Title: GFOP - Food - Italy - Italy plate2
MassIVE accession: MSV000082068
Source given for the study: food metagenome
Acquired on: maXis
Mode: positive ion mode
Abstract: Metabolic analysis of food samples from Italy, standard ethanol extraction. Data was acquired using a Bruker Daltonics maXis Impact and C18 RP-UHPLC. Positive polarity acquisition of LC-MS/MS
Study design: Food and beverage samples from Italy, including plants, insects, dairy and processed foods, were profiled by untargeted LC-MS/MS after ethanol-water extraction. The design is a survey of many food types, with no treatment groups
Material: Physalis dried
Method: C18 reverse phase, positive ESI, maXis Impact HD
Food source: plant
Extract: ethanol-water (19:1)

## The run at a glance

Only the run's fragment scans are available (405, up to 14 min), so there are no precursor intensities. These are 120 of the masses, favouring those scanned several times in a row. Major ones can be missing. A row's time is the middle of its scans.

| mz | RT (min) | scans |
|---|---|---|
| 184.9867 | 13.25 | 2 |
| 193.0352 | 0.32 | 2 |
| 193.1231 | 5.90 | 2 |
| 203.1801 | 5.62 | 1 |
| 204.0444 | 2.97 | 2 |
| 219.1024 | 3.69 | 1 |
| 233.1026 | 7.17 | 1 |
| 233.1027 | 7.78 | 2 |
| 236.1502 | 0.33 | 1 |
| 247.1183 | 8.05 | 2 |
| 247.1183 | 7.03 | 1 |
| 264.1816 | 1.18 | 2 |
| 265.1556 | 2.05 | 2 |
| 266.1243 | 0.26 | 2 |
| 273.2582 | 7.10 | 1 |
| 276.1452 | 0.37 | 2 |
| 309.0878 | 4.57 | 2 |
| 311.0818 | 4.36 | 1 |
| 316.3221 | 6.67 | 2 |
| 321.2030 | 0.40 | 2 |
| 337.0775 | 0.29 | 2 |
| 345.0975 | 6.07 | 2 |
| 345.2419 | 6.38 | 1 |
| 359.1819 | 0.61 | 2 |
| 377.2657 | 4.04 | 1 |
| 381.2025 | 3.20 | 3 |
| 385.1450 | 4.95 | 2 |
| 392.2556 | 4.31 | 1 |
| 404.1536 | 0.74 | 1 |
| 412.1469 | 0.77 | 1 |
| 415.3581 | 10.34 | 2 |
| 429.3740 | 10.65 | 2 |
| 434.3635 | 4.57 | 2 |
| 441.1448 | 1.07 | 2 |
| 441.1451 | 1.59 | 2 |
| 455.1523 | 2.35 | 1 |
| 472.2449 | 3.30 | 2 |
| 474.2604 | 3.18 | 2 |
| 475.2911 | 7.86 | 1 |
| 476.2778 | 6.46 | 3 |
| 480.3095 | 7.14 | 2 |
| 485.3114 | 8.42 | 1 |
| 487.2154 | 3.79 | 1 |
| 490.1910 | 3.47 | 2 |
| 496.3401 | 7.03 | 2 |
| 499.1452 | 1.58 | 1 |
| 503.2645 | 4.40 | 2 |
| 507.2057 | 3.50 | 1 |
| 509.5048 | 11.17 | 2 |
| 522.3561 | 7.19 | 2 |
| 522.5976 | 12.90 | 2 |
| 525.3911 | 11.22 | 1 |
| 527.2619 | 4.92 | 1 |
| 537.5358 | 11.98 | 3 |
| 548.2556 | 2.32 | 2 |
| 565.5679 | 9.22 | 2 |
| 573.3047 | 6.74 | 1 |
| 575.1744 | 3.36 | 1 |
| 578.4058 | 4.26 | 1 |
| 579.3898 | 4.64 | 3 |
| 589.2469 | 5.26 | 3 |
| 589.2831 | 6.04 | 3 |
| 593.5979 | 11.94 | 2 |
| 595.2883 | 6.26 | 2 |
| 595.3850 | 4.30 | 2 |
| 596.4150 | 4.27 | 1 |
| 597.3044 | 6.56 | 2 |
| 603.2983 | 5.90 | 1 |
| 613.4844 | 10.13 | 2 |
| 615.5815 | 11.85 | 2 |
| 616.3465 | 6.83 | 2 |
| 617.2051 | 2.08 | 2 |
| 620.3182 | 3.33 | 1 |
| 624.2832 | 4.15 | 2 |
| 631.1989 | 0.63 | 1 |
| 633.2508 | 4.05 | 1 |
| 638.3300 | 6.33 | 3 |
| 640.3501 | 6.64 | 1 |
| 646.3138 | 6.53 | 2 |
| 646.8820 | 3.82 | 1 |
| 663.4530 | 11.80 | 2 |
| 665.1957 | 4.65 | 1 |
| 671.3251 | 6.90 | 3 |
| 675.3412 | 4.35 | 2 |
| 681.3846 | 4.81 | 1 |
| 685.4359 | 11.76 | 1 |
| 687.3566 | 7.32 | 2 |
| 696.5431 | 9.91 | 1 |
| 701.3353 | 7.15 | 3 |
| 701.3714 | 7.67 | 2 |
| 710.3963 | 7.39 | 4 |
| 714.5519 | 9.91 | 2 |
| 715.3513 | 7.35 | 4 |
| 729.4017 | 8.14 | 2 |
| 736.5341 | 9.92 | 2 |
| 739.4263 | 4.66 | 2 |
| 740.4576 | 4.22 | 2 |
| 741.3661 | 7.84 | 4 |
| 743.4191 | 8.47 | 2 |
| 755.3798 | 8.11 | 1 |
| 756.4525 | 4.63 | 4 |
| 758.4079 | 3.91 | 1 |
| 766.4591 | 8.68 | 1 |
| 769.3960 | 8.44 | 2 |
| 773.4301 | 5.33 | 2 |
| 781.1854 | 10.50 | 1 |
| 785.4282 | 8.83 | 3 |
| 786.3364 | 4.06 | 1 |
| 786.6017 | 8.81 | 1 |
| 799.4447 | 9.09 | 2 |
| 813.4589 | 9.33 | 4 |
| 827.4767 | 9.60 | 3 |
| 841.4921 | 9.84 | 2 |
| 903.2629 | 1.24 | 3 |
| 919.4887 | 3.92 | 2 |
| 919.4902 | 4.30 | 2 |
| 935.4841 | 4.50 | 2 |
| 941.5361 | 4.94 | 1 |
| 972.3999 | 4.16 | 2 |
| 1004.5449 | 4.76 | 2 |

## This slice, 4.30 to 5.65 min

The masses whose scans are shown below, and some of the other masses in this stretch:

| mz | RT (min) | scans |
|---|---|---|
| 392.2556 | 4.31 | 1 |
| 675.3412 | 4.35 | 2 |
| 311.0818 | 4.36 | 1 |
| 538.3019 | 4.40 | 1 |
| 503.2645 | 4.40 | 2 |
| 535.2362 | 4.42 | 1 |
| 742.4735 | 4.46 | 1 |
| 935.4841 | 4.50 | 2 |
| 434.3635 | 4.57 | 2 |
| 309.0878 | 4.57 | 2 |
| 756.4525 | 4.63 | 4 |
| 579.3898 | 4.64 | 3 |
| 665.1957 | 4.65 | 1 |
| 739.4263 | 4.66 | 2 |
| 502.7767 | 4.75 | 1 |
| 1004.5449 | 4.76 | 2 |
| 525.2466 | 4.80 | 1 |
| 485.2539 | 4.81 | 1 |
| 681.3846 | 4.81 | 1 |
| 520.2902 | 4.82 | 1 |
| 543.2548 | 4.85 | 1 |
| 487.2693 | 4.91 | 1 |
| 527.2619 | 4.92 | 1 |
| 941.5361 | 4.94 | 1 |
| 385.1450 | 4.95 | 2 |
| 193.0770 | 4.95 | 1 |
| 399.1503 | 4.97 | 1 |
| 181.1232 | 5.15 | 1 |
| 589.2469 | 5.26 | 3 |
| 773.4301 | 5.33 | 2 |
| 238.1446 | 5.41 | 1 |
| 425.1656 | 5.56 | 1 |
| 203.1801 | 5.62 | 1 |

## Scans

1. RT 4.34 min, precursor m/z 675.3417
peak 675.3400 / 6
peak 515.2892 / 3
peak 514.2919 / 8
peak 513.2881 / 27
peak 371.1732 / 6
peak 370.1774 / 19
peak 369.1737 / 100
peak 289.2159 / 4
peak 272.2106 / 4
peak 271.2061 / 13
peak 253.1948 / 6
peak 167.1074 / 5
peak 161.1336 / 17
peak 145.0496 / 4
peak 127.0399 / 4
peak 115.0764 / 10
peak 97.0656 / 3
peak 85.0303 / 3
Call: Precursor loses C6H10O5 to 513.2881. Low-mass fragments fit 161.1336 C12H17+, 115.0764 C6H11O2+.

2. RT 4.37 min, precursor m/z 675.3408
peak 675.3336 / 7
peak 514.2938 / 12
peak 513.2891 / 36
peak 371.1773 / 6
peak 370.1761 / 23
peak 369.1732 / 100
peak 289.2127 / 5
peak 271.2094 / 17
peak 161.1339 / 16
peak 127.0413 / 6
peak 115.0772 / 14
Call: Precursor loses C6H10O5 to 513.2891. Low-mass fragments fit 161.1339 C12H17+.

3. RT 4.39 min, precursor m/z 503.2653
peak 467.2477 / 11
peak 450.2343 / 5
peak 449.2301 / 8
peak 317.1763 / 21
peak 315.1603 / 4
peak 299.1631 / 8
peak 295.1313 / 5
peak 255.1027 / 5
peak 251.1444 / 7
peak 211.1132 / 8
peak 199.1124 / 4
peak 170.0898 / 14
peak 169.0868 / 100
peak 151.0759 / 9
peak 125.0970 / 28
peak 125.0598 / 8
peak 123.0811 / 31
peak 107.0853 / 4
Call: Likely formula C28H38O8 ([M+H]+, ion C28H39O8+). Estimated probability 0.85. Class: Steroids and steroid derivatives.
Possible structures for C28H38O8 [M+H]+ (probability): 4beta-Hydroxywithanolide E, CC1=C(C)C(=O)OC(C(C)(O)C2(O)CCC3(O)C4CC5OC56C(O)C=CC(=O)C6(C)C4CCC32C)C1 (0.17); CC1=C(C)C(=O)OC(C(C)(O)C2(O)CC=C3C4CC(O)C5(O)C(O)C=CC(=O)C5(C)C4CCC32C)C1 (0.14); Withaperuvin F, CC1=C(C)C(=O)OC(C(C)(O)C2(O)CC=C3C4CC5OC6CC(=O)C(C)(C4CCC32C)C5(O)C6O)C1 (0.08); other (0.61)
Peaks: m/z 107.0853 C8H11+; m/z 123.0811 C8H11O+; m/z 125.0598 C7H9O2+; m/z 125.0970 C8H13O+; m/z 151.0759 C9H11O2+; m/z 169.0868 C9H13O3+; m/z 211.1132 C15H15O+; m/z 251.1444 C18H19O+; m/z 255.1027 C16H15O3+; m/z 317.1763 C19H25O4+; m/z 467.2477 C28H35O6+ loss of 2 H2O

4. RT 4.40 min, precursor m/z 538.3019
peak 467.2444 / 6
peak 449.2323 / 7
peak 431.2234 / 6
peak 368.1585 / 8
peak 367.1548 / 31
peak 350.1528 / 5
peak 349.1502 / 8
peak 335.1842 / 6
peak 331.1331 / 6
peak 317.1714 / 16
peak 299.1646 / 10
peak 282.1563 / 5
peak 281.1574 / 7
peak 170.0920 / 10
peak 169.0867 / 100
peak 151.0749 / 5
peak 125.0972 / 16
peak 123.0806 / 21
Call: Likely formula C28H40O9 ([M+NH4]+, ion C28H44NO9+). Estimated probability 0.85. Class: Steroids and steroid derivatives.
Possible structures for C28H40O9 [M+NH4]+ (probability): Phyperunolide E, CC1=C(C)C(=O)OC(C(C)(O)C2(O)CCC3(O)C4CC5OC56C(O)C(O)CC(=O)C6(C)C4CCC32C)C1 (0.23); Coagulin H, CC1=C(C)C(=O)OC(C(C)(O)C2(O)CC(O)C3(O)C4CC(O)C5(O)CC=CC(=O)C5(C)C4CCC32C)C1 (0.06); other (0.71)
Peaks: m/z 123.0806 C8H11O+; m/z 125.0972 C8H13O+; m/z 169.0867 C9H13O3+; m/z 282.1563 C11H24NO7+; m/z 299.1646 C19H23O3+; m/z 349.1502 C15H25O9+; m/z 467.2444 C28H35O6+

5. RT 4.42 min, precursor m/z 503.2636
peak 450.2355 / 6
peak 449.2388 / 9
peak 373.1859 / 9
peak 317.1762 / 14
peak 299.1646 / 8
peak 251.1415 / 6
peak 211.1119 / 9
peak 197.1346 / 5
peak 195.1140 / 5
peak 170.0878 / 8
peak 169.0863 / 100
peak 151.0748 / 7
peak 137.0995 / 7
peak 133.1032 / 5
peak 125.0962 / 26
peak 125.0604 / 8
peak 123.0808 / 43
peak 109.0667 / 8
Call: Elutes with scan 4, and together they fit one molecule, C28H40O9, as [M+NH4]+ there and [M+H-H2O]+ here. The ion is then C28H39O8+.
Possible structures for C28H38O8 [M+H]+ (probability): 4beta-Hydroxywithanolide E, CC1=C(C)C(=O)OC(C(C)(O)C2(O)CCC3(O)C4CC5OC56C(O)C=CC(=O)C6(C)C4CCC32C)C1 (0.17); CC1=C(C)C(=O)OC(C(C)(O)C2(O)CC=C3C4CC(O)C5(O)C(O)C=CC(=O)C5(C)C4CCC32C)C1 (0.14); Withaperuvin F, CC1=C(C)C(=O)OC(C(C)(O)C2(O)CC=C3C4CC5OC6CC(=O)C(C)(C4CCC32C)C5(O)C6O)C1 (0.08); other (0.61)
Peaks: m/z 123.0808 C8H11O+; m/z 125.0604 C7H9O2+; m/z 125.0962 C8H13O+; m/z 169.0863 C9H13O3+; m/z 211.1119 C15H15O+; m/z 299.1646 C19H23O3+; m/z 317.1762 C19H25O4+; m/z 373.1859 C18H29O8+

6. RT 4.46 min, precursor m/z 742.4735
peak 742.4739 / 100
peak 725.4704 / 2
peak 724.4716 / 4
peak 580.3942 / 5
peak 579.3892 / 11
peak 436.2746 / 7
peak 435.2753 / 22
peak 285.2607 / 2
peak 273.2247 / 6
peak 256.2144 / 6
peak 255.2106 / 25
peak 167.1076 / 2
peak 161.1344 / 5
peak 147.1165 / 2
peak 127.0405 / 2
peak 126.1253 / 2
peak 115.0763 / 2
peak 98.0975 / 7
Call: Low-mass fragments fit 115.0763 C6H11O2+, 98.0975 C6H12N+.

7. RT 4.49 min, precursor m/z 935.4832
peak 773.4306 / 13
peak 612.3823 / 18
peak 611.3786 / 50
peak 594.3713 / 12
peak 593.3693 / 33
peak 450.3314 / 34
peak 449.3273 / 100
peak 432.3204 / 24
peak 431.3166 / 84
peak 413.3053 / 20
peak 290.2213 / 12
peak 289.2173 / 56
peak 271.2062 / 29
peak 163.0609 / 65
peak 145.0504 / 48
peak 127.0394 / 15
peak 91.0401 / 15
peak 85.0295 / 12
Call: Likely formula C45H74O20 ([M+H]+, ion C45H75O20+). Estimated probability 0.77. Class: Steroids and steroid derivatives.
Peaks: m/z 85.0295 C4H5O2+; m/z 91.0401 C3H7O3+; m/z 127.0394 C6H7O3+; m/z 145.0504 C6H9O4+; m/z 163.0609 C6H11O5+; m/z 271.2062 C19H27O+; m/z 289.2173 C19H29O2+; m/z 413.3053 C27H41O3+; m/z 431.3166 C27H43O4+; m/z 449.3273 C27H45O5+; m/z 593.3693 C33H53O9+

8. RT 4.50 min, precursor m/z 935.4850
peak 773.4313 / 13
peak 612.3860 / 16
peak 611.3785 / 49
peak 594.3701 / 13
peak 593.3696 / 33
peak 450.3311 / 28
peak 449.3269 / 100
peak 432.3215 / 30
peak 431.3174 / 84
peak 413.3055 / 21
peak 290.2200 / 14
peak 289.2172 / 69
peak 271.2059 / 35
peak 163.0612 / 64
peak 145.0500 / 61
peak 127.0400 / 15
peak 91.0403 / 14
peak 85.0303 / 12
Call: Likely formula C45H74O20 ([M+H]+, ion C45H75O20+). Estimated probability 0.77.
Peaks: m/z 91.0403 C3H7O3+; m/z 127.0400 C6H7O3+; m/z 145.0500 C6H9O4+; m/z 163.0612 C6H11O5+; m/z 271.2059 C19H27O+; m/z 289.2172 C19H29O2+; m/z 413.3055 C27H41O3+; m/z 431.3174 C27H43O4+; m/z 449.3269 C27H45O5+; m/z 593.3696 C33H53O9+

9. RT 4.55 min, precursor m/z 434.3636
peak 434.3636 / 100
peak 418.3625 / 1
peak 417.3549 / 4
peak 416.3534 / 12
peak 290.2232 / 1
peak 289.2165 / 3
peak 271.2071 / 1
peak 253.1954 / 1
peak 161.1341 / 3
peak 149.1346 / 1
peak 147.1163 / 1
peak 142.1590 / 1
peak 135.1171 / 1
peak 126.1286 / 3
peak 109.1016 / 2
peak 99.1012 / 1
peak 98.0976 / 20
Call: Likely formula C27H47NO3 ([M+H]+, ion C27H48NO3+). Estimated probability 0.98. Class: Steroids and steroid derivatives.
Possible structures for C27H47NO3 [M+H]+ (probability): CC1CCC(C(C)C2C(O)CC3C4C(O)CC5CC(O)CCC5(C)C4CCC32C)NC1 (0.12); CC1CCC(C(C)C2C(O)CC3C4CCC5CC(O)CCC5(C)C4C(O)CC32C)NC1 (0.05); CC1CCC(C(C)C2C(O)CC3C4CC(O)C5CC(O)CCC5(C)C4CCC32C)NC1 (in silico) (0.04); other (0.79)
Peaks: m/z 98.0976 C6H12N+; m/z 109.1016 C8H13+; m/z 126.1286 C8H16N+; m/z 161.1341 C12H17+; m/z 289.2165 C19H29O2+; m/z 416.3534 C27H46NO2+ loss of H2O; m/z 434.3636 precursor

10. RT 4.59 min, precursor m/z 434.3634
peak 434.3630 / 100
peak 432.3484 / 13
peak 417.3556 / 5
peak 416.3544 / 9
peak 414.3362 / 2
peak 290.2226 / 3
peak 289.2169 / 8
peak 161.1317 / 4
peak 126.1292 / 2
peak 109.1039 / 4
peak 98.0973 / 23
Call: Likely formula C27H47NO3 ([M+H]+, ion C27H48NO3+). Estimated probability 0.96. Class: Steroids and steroid derivatives.
Possible structures for C27H47NO3 [M+H]+ (probability): CC1CCC(C(C)C2C(O)CC3C4C(O)CC5CC(O)CCC5(C)C4CCC32C)NC1 (0.12); CC1CCC(C(C)C2C(O)CC3C4CCC5CC(O)CCC5(C)C4C(O)CC32C)NC1 (0.05); CC1CCC(C(C)C2C(O)CC3C4CC(O)C5CC(O)CCC5(C)C4CCC32C)NC1 (in silico) (0.04); other (0.79)
Peaks: m/z 98.0973 C6H12N+; m/z 126.1292 C8H16N+; m/z 289.2169 C19H29O2+; m/z 416.3544 C27H46NO2+ loss of H2O; m/z 434.3630 precursor

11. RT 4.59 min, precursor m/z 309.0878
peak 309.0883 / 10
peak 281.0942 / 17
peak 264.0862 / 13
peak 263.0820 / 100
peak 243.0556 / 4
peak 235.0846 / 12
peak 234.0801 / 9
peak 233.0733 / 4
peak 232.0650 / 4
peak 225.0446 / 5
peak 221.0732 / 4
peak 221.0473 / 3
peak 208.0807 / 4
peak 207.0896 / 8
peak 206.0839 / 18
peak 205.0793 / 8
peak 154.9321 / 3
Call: [M+H]+ of C17H12N2O4, probably Flazin, O=C(O)c1cc2c([nH]c3ccccc32)c(-c2ccc(CO)o2)n1. Estimated probability 0.81. Class: Harmala alkaloids.
Possible structures for C17H12N2O4 [M+H]+ (probability): Flazin, O=C(O)c1cc2c([nH]c3ccccc32)c(-c2ccc(CO)o2)n1 (0.81); other (0.19)
Peaks: m/z 221.0732 C14H9N2O+ loss of C3H4O3; m/z 263.0820 C16H11N2O2+ loss of CH2O2; m/z 281.0942 C16H13N2O3+ loss of CO; m/z 309.0883 precursor

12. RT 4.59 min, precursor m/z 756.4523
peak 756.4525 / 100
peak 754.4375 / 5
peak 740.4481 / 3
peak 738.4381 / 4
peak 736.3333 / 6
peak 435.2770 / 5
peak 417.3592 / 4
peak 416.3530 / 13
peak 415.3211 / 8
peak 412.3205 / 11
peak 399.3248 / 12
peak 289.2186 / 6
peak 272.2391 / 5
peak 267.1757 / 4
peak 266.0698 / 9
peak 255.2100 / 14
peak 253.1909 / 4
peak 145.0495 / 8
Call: Tentative composition C39H66NO13+.

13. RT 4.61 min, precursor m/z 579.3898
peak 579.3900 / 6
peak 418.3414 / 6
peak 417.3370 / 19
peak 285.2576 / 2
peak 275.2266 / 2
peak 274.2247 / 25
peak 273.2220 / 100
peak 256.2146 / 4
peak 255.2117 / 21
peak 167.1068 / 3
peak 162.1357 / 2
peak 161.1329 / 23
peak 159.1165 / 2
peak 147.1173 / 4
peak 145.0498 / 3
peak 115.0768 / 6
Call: Likely Timosaponin a1, CC1CCC2(OC1)OC1CC3C4CCC5CC(OC6OC(CO)C(O)C(O)C6O)CCC5(C)C4CCC3(C)C1C2C or a close isomer (C33H54O8, [M+H]+). Estimated probability 0.72.
Possible structures (probability): Timosaponin a1, CC1CCC2(OC1)OC1CC3C4CCC5CC(OC6OC(CO)C(O)C(O)C6O)CCC5(C)C4CCC3(C)C1C2C as [M+H]+ (0.12); Asparagoside B, CC(CCC1(O)OC2CC3C4CCC5CC(O)CCC5(C)C4CCC3(C)C2C1C)COC1OC(CO)C(O)C(O)C1O as [M+H-H2O]+ (0.07); other (0.81)
Peaks: m/z 115.0768 C6H11O2+; m/z 161.1329 C12H17+; m/z 255.2117 C19H27+; m/z 273.2220 C19H29O+; m/z 417.3370 C27H45O3+; m/z 579.3900 precursor

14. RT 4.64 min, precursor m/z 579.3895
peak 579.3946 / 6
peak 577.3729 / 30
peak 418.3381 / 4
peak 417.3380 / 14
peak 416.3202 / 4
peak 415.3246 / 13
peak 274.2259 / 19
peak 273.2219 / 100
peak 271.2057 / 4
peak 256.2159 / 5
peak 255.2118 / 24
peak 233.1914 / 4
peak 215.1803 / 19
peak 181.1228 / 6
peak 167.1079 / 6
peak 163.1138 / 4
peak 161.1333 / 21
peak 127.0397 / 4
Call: Tentatively Timosaponin a1, CC1CCC2(OC1)OC1CC3C4CCC5CC(OC6OC(CO)C(O)C(O)C6O)CCC5(C)C4CCC3(C)C1C2C or a related isomer (C33H54O8, [M+H]+). Estimated probability 0.68.
Possible structures (probability): Timosaponin a1, CC1CCC2(OC1)OC1CC3C4CCC5CC(OC6OC(CO)C(O)C(O)C6O)CCC5(C)C4CCC3(C)C1C2C as [M+H]+ (0.12); Asparagoside B, CC(CCC1(O)OC2CC3C4CCC5CC(O)CCC5(C)C4CCC3(C)C2C1C)COC1OC(CO)C(O)C(O)C1O as [M+H-H2O]+ (0.07); other (0.81)
Peaks: m/z 161.1333 C12H17+; m/z 167.1079 C10H15O2+; m/z 181.1228 C11H17O2+; m/z 215.1803 C16H23+; m/z 233.1914 C16H25O+; m/z 255.2118 C19H27+; m/z 273.2219 C19H29O+; m/z 415.3246 C27H43O3+; m/z 417.3380 C27H45O3+; m/z 579.3946 precursor

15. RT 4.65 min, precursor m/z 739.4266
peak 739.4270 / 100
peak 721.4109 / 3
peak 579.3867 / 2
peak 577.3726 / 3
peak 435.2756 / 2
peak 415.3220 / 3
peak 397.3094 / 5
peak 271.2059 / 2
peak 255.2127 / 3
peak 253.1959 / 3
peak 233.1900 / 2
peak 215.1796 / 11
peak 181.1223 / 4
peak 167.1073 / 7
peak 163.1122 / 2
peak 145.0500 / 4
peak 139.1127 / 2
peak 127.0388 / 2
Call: Tentative composition C39H63O13+. Estimated probability 0.67. Class: Steroids and steroid derivatives.
Possible structures for C39H62O13 [M+H]+ (probability): Melongoside F, CC1CCC2(OC1)OC1CC3C4CC=C5CC(OC6OC(CO)C(O)C(O)C6OC6OC(CO)C(O)C(O)C6O)CCC5(C)C4CCC3(C)C1C2C (0.06); CC1=C(CCC(C)COC2OC(CO)C(O)C(O)C2O)OC2CC3C4CC=C5CC(OC6OC(CO)C(O)C(O)C6O)CCC5(C)C4CCC3(C)C12 (0.04); other (0.90)
Peaks: m/z 127.0388 C6H7O3+; m/z 139.1127 C9H15O+; m/z 145.0500 C6H9O4+; m/z 163.1122 C11H15O+; m/z 167.1073 C10H15O2+; m/z 215.1796 C16H23+; m/z 253.1959 C19H25+; m/z 255.2127 C19H27+; m/z 271.2059 C19H27O+; m/z 415.3220 C27H43O3+; m/z 435.2756 C25H39O6+; m/z 739.4270 precursor

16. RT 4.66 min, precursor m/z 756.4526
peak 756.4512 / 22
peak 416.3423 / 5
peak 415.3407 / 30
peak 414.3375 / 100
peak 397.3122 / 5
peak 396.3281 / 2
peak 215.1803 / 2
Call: Likely formula C39H65NO13 ([M+H]+, ion C39H66NO13+). Estimated probability 0.85. Class: Steroids and steroid derivatives.
Peaks: m/z 397.3122 C27H41O2+; m/z 414.3375 C27H44NO2+; m/z 756.4512 precursor

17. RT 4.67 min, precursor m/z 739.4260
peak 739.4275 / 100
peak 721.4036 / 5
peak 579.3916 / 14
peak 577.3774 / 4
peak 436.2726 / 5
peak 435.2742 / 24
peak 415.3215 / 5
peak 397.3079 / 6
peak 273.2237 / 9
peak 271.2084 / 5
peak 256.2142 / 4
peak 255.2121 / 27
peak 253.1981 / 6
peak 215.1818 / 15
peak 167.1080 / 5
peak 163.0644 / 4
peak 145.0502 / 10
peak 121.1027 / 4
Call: Tentative composition C39H63O13+. Estimated probability 0.67. Class: Steroids and steroid derivatives.
Possible structures for C39H62O13 [M+H]+ (probability): Melongoside F, CC1CCC2(OC1)OC1CC3C4CC=C5CC(OC6OC(CO)C(O)C(O)C6OC6OC(CO)C(O)C(O)C6O)CCC5(C)C4CCC3(C)C1C2C (0.06); CC1=C(CCC(C)COC2OC(CO)C(O)C(O)C2O)OC2CC3C4CC=C5CC(OC6OC(CO)C(O)C(O)C6O)CCC5(C)C4CCC3(C)C12 (0.04); other (0.90)
Peaks: m/z 121.1027 C9H13+; m/z 145.0502 C6H9O4+; m/z 167.1080 C10H15O2+; m/z 255.2121 C19H27+; m/z 271.2084 C19H27O+; m/z 273.2237 C19H29O+; m/z 415.3215 C27H43O3+; m/z 577.3774 C33H53O8+; m/z 579.3916 C33H55O8+; m/z 739.4275 precursor

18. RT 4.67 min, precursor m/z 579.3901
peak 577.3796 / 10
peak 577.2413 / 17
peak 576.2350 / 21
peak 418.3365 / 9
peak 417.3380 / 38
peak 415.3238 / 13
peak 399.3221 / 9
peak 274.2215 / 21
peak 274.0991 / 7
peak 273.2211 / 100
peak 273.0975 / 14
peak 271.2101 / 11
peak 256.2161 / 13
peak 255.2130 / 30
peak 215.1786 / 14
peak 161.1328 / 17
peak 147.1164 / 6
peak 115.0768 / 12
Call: Tentative composition C33H55O8+. This spectrum alone may not be enough to confirm it.

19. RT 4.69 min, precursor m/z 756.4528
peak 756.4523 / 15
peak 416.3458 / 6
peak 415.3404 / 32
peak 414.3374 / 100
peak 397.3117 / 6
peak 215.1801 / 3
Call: Likely formula C39H65NO13 ([M+H]+, ion C39H66NO13+). Estimated probability 0.85. Class: Steroids and steroid derivatives.
Peaks: m/z 397.3117 C27H41O2+; m/z 414.3374 C27H44NO2+; m/z 756.4523 precursor

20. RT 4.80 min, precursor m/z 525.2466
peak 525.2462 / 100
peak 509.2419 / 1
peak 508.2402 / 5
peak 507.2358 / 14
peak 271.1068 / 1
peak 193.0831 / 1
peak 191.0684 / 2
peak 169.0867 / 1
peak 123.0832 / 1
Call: Tentative composition C28H38NaO8+. Estimated probability 0.86.
Peaks: m/z 169.0867 C9H13O3+; m/z 191.0684 C9H12NaO3+; m/z 507.2358 C28H36NaO7+ loss of H2O; m/z 525.2462 precursor

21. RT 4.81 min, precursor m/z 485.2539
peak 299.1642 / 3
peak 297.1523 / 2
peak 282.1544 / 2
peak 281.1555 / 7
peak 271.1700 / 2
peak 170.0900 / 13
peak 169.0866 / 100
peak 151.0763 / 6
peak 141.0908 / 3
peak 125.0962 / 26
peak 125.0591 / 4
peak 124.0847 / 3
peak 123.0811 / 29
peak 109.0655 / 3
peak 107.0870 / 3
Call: Composition C28H37O7+; not identified further. Estimated probability 0.92.
Peaks: m/z 123.0811 C8H11O+; m/z 125.0962 C8H13O+; m/z 151.0763 C9H11O2+; m/z 169.0866 C9H13O3+; m/z 281.1555 C19H21O2+

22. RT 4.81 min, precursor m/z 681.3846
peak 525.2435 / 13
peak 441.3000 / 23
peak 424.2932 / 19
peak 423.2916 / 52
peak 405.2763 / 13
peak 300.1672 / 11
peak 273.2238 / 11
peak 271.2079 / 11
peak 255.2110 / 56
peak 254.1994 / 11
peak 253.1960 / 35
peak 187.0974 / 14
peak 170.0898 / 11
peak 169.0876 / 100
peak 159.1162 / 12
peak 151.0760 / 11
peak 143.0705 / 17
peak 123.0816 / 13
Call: Likely formula C36H56O12 ([M+H]+, ion C36H57O12+). Estimated probability 0.85.
Possible structures for C36H56O12 [M+H]+ (probability): CC(=O)OC1CC(OC2OC(CO)C(O)C(O)C2O)CC2=CCC3C4CCC(C(C)(O)C(O)CC5COC(=O)C5C)C4(C)CCC3C21C (in silico) (0.14); other (0.86)
Peaks: m/z 123.0816 C8H11O+; m/z 143.0705 C7H11O3+; m/z 151.0760 C9H11O2+; m/z 169.0876 C9H13O3+; m/z 187.0974 C9H15O4+; m/z 253.1960 C19H25+; m/z 255.2110 C19H27+; m/z 271.2079 C19H27O+; m/z 273.2238 C19H29O+; m/z 423.2916 C28H39O3+

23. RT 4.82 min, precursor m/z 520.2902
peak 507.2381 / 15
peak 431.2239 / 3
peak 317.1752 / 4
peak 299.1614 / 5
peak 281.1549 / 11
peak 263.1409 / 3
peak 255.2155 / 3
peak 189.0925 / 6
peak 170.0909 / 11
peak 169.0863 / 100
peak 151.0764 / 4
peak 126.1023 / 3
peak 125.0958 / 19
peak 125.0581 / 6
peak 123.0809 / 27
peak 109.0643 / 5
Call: Tentative composition C28H42NO8+. Estimated probability 0.78. Class: Steroids and steroid derivatives.
Peaks: m/z 123.0809 C8H11O+; m/z 125.0958 C8H13O+; m/z 151.0764 C9H11O2+; m/z 169.0863 C9H13O3+; m/z 189.0925 C12H13O2+; m/z 281.1549 C19H21O2+

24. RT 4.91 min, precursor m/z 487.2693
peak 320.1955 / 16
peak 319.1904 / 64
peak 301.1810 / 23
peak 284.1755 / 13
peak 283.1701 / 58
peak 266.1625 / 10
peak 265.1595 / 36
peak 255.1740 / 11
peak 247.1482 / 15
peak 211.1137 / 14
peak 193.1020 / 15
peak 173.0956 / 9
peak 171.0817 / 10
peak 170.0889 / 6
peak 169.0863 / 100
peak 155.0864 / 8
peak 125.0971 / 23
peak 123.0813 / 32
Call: Composition C28H39O7+; not identified further. Estimated probability 0.96. Class: Steroids and steroid derivatives.
Possible structures for C28H40O8 [M+H-H2O]+ (probability): Ixocarpalactone A, CC1C(=O)OC(C(O)C(C)(O)C2C(O)CC3C4CC5OC56C(O)C=CC(=O)C6(C)C4CCC32C)C1C (0.08); CC1C(=O)OC(C(C)(O)C2C(O)CC3C4CC5OC56C(O)C=CC(=O)C6(C)C4CCC32C)CC1(C)O (0.04); other (0.88)
Peaks: m/z 123.0813 C8H11O+; m/z 125.0971 C8H13O+; m/z 155.0864 C12H11+; m/z 169.0863 C9H13O3+; m/z 171.0817 C12H11O+; m/z 193.1020 C15H13+; m/z 211.1137 C15H15O+; m/z 247.1482 C19H19+; m/z 265.1595 C19H21O+; m/z 283.1701 C19H23O2+; m/z 301.1810 C19H25O3+

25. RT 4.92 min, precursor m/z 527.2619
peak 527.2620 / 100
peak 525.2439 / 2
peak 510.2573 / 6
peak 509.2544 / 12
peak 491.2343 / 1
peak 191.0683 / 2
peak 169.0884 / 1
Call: Composition C28H40NaO8+; not identified further. Estimated probability 0.94.
Possible structures for C28H40O8 [M+Na]+ (probability): Withanolide S, CC1=C(C)C(=O)OC(C(C)(O)C2(O)CCC3(O)C4CC(O)C5(O)CC=CC(=O)C5(C)C4CCC32C)C1 (0.16); other (0.84)
Peaks: m/z 191.0683 C9H12NaO3+; m/z 509.2544 C28H38NaO7+ loss of H2O; m/z 527.2620 precursor

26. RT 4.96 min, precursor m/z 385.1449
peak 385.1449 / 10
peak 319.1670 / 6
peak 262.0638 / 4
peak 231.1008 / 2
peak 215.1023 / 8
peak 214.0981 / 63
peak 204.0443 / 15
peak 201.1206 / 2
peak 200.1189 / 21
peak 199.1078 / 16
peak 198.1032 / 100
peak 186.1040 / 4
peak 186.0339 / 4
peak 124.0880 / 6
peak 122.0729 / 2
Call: Likely formula C18H20N6O2S ([M+H]+, ion C18H21N6O2S+).

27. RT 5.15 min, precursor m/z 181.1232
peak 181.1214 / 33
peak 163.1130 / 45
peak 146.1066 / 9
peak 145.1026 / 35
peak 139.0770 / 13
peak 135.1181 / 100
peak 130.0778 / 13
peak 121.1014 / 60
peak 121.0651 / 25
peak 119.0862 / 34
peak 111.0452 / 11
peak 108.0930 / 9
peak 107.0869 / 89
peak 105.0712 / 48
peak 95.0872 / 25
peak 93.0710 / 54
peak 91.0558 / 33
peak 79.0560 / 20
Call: [M+H]+ of C11H16O2, probably Dihydroactinidiolide, CC1(C)CCCC2(C)OC(=O)C=C12. Estimated probability 0.80. Class: Benzofurans.
Possible structures for C11H16O2 [M+H]+ (probability): Dihydroactinidiolide, CC1(C)CCCC2(C)OC(=O)C=C12 (0.80); other (0.20)
Peaks: m/z 93.0710 C7H9+ loss of C4H8O2; m/z 105.0712 C8H9+ loss of C3H8O2; m/z 107.0869 C8H11+ loss of C3H6O2; m/z 111.0452 C6H7O2+ loss of C5H10; m/z 119.0862 C9H11+ loss of C2H6O2; m/z 121.0651 C8H9O+ loss of C3H8O; m/z 121.1014 C9H13+ loss of C2H4O2; m/z 130.0778 C10H10+•; m/z 135.1181 C10H15+ loss of CH2O2; m/z 139.0770 C8H11O2+ loss of C3H6; m/z 145.1026 C11H13+ loss of 2 H2O; m/z 163.1130 C11H15O+ loss of H2O; m/z 181.1214 precursor

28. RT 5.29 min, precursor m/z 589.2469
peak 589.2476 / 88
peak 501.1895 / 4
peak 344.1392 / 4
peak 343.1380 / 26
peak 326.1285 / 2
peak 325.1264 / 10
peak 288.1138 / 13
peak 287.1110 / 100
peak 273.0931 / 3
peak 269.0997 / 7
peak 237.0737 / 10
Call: Not annotated.

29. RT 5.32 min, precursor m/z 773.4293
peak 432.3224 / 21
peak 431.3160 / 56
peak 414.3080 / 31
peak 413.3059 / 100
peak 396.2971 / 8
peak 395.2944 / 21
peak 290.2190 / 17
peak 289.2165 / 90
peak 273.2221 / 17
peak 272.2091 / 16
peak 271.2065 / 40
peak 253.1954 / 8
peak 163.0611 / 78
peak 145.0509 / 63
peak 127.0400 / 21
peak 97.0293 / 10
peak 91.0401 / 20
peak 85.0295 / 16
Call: Composition C39H65O15+; not identified further. Estimated probability 0.98. Class: Steroids and steroid derivatives.
Peaks: m/z 85.0295 C4H5O2+; m/z 91.0401 C3H7O3+; m/z 97.0293 C5H5O2+; m/z 127.0400 C6H7O3+; m/z 145.0509 C6H9O4+; m/z 163.0611 C6H11O5+; m/z 253.1954 C19H25+; m/z 271.2065 C19H27O+; m/z 273.2221 C19H29O+; m/z 289.2165 C19H29O2+; m/z 413.3059 C27H41O3+; m/z 431.3160 C27H43O4+

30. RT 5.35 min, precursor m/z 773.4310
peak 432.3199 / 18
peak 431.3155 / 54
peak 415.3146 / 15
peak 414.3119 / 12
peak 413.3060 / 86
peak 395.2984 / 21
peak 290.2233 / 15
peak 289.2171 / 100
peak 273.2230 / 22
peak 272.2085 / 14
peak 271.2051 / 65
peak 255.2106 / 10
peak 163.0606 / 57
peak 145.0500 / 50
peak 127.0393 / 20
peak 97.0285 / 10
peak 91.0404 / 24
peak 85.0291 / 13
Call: Composition C39H65O15+; not identified further. Estimated probability 0.98. Class: Steroids and steroid derivatives.
Peaks: m/z 85.0291 C4H5O2+; m/z 91.0404 C3H7O3+; m/z 97.0285 C5H5O2+; m/z 127.0393 C6H7O3+; m/z 145.0500 C6H9O4+; m/z 163.0606 C6H11O5+; m/z 273.2230 C19H29O+; m/z 289.2171 C19H29O2+; m/z 395.2984 C27H39O2+; m/z 413.3060 C27H41O3+

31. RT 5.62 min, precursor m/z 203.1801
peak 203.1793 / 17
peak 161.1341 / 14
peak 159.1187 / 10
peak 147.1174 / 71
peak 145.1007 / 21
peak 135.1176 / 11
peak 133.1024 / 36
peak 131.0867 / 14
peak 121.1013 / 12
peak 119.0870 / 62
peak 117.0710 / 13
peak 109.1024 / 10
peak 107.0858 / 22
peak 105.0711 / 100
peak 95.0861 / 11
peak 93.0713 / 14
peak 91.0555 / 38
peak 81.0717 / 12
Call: Composition C15H23+; not identified further. Estimated probability 1.00.
Peaks: m/z 91.0555 C7H7+; m/z 93.0713 C7H9+; m/z 95.0861 C7H11+; m/z 105.0711 C8H9+ loss of C7H14; m/z 107.0858 C8H11+ loss of C7H12; m/z 109.1024 C8H13+ loss of C7H10; m/z 117.0710 C9H9+ loss of C6H14; m/z 119.0870 C9H11+ loss of C6H12; m/z 121.1013 C9H13+ loss of C6H10; m/z 131.0867 C10H11+ loss of C5H12; m/z 133.1024 C10H13+ loss of C5H10; m/z 135.1176 C10H15+ loss of C5H8; m/z 147.1174 C11H15+ loss of C4H8; m/z 161.1341 C12H17+ loss of C3H6; m/z 203.1793 precursor

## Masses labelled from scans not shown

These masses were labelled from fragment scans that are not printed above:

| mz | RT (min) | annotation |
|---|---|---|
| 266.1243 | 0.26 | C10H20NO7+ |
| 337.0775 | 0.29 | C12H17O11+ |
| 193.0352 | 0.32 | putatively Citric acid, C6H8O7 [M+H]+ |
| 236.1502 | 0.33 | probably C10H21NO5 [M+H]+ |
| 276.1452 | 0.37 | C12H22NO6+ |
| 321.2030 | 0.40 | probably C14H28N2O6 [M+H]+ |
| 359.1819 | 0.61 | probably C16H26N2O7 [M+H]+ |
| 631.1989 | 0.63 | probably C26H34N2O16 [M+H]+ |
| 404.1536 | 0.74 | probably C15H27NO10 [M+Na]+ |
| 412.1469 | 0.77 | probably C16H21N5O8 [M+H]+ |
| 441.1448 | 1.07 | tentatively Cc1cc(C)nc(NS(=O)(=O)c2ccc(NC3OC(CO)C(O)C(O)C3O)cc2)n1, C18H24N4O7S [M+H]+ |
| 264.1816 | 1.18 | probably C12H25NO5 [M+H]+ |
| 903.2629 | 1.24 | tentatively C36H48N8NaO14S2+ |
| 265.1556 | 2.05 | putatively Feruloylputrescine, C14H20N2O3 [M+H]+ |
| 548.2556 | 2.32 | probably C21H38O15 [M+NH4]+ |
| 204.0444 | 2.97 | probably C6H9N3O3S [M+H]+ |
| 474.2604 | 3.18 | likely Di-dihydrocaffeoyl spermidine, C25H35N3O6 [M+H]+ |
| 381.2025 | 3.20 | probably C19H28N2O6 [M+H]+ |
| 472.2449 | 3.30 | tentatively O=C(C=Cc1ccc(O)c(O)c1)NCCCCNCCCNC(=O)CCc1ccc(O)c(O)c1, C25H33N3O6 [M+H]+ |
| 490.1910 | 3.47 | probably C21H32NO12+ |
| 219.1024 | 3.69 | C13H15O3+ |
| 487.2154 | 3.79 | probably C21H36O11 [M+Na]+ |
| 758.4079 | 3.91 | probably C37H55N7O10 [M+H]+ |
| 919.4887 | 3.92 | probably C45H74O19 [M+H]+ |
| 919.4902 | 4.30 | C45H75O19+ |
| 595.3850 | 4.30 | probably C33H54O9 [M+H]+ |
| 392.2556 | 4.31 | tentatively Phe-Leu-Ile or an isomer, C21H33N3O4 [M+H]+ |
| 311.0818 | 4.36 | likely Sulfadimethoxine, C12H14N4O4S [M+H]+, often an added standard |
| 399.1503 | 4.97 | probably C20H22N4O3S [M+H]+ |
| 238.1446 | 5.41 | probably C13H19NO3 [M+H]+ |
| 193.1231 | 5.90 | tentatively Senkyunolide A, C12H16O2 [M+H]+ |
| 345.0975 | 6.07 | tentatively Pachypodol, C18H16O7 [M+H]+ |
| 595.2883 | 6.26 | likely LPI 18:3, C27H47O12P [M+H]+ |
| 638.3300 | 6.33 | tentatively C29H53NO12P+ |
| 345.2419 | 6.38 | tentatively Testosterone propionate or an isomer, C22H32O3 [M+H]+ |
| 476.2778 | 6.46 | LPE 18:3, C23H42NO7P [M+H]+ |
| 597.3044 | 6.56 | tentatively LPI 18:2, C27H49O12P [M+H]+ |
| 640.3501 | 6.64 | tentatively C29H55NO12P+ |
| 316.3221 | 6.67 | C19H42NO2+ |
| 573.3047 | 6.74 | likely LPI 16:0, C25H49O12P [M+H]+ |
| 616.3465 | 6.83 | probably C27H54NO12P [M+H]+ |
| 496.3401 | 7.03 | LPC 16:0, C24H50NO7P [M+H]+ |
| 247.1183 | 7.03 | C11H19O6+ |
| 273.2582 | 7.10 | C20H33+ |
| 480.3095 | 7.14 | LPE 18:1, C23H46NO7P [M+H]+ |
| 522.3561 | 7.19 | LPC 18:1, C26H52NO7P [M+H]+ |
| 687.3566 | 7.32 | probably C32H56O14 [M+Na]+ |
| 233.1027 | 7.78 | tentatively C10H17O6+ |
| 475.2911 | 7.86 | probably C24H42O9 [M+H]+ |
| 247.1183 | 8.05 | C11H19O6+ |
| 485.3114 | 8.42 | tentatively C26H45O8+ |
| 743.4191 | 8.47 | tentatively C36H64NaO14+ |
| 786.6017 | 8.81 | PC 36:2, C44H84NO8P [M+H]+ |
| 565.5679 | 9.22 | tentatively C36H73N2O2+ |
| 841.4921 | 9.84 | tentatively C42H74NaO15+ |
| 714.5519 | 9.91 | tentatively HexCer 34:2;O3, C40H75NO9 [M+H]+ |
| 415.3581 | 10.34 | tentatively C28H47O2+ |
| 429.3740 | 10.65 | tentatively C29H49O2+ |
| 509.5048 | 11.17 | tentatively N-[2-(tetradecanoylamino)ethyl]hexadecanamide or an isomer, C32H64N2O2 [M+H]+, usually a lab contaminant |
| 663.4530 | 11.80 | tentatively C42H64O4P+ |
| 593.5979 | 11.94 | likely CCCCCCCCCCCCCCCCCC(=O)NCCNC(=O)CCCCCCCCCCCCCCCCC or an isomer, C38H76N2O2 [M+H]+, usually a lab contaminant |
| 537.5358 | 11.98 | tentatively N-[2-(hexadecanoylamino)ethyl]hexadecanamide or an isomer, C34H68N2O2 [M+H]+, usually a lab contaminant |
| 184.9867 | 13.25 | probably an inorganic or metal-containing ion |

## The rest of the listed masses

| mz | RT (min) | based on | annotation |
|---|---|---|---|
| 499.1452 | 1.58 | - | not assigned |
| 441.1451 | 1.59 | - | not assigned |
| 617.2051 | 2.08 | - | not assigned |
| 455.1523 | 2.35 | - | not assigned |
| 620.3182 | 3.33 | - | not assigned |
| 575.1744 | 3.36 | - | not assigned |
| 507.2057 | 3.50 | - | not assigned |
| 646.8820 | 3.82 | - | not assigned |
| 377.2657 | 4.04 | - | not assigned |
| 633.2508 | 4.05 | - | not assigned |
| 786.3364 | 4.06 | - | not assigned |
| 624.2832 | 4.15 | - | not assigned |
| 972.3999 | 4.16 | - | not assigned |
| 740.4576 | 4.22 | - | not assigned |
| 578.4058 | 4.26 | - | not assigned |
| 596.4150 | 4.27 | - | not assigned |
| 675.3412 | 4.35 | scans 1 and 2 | not assigned |
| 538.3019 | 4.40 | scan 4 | probably C28H40O9 [M+NH4]+ |
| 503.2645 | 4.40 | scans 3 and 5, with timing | probably [M+H-H2O]+ of the molecule that gives 538.3019 (C28H40O9) |
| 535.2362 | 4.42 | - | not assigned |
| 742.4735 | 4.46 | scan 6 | not assigned |
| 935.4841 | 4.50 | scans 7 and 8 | probably C45H74O20 [M+H]+ |
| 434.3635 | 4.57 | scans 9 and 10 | probably C27H47NO3 [M+H]+ |
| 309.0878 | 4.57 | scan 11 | likely Flazin, C17H12N2O4 [M+H]+ |
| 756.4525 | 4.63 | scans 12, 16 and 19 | probably C39H65NO13 [M+H]+ |
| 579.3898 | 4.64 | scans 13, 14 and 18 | likely Timosaponin a1 or an isomer, C33H54O8 [M+H]+ |
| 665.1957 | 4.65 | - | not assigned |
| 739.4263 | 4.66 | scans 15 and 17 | tentatively C39H63O13+ |
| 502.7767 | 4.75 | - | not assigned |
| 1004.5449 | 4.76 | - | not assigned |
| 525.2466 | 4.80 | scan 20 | tentatively C28H38NaO8+ |
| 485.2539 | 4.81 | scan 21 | C28H37O7+ |
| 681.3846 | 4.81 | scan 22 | probably C36H56O12 [M+H]+ |
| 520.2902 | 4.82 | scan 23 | tentatively C28H42NO8+ |
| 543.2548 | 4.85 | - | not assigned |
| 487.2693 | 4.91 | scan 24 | C28H39O7+ |
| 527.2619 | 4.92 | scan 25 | C28H40NaO8+ |
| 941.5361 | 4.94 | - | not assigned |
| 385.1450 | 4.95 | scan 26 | probably C18H20N6O2S [M+H]+ |
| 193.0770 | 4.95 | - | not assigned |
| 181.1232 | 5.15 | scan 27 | likely Dihydroactinidiolide, C11H16O2 [M+H]+ |
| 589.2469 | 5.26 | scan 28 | not assigned |
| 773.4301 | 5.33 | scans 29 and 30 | C39H65O15+ |
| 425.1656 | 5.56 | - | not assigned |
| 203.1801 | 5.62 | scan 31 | C15H23+ |
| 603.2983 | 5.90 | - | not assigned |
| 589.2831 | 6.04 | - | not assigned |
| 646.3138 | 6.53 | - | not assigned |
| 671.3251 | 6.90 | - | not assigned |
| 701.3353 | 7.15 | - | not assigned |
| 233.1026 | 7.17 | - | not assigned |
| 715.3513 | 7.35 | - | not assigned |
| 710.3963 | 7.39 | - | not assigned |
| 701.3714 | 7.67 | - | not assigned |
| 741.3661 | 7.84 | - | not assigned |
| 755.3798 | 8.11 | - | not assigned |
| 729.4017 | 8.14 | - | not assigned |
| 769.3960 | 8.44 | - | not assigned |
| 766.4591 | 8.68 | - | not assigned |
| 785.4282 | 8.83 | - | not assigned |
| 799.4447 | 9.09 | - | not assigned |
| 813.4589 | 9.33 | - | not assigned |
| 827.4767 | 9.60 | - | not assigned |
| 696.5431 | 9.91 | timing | probably [M+H-H2O]+ of the molecule that gives 714.5519 (tentatively HexCer 34:2;O3) |
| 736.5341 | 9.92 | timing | probably [M+Na]+ of the molecule that gives 714.5519 (tentatively HexCer 34:2;O3) |
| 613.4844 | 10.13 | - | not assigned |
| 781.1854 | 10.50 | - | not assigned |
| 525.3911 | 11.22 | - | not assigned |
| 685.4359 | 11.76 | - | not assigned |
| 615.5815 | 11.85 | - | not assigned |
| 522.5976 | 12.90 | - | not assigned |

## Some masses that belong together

- At 4.40 min, 2 masses probably come from one molecule, C28H40O9: 538.3019 [M+NH4]+ and 503.2645 [M+H-H2O]+.
- At 9.91 min, 3 masses probably come from one molecule, tentatively HexCer 34:2;O3 (C40H75NO9): 714.5519 [M+H]+, 736.5341 [M+Na]+ and 696.5431 [M+H-H2O]+.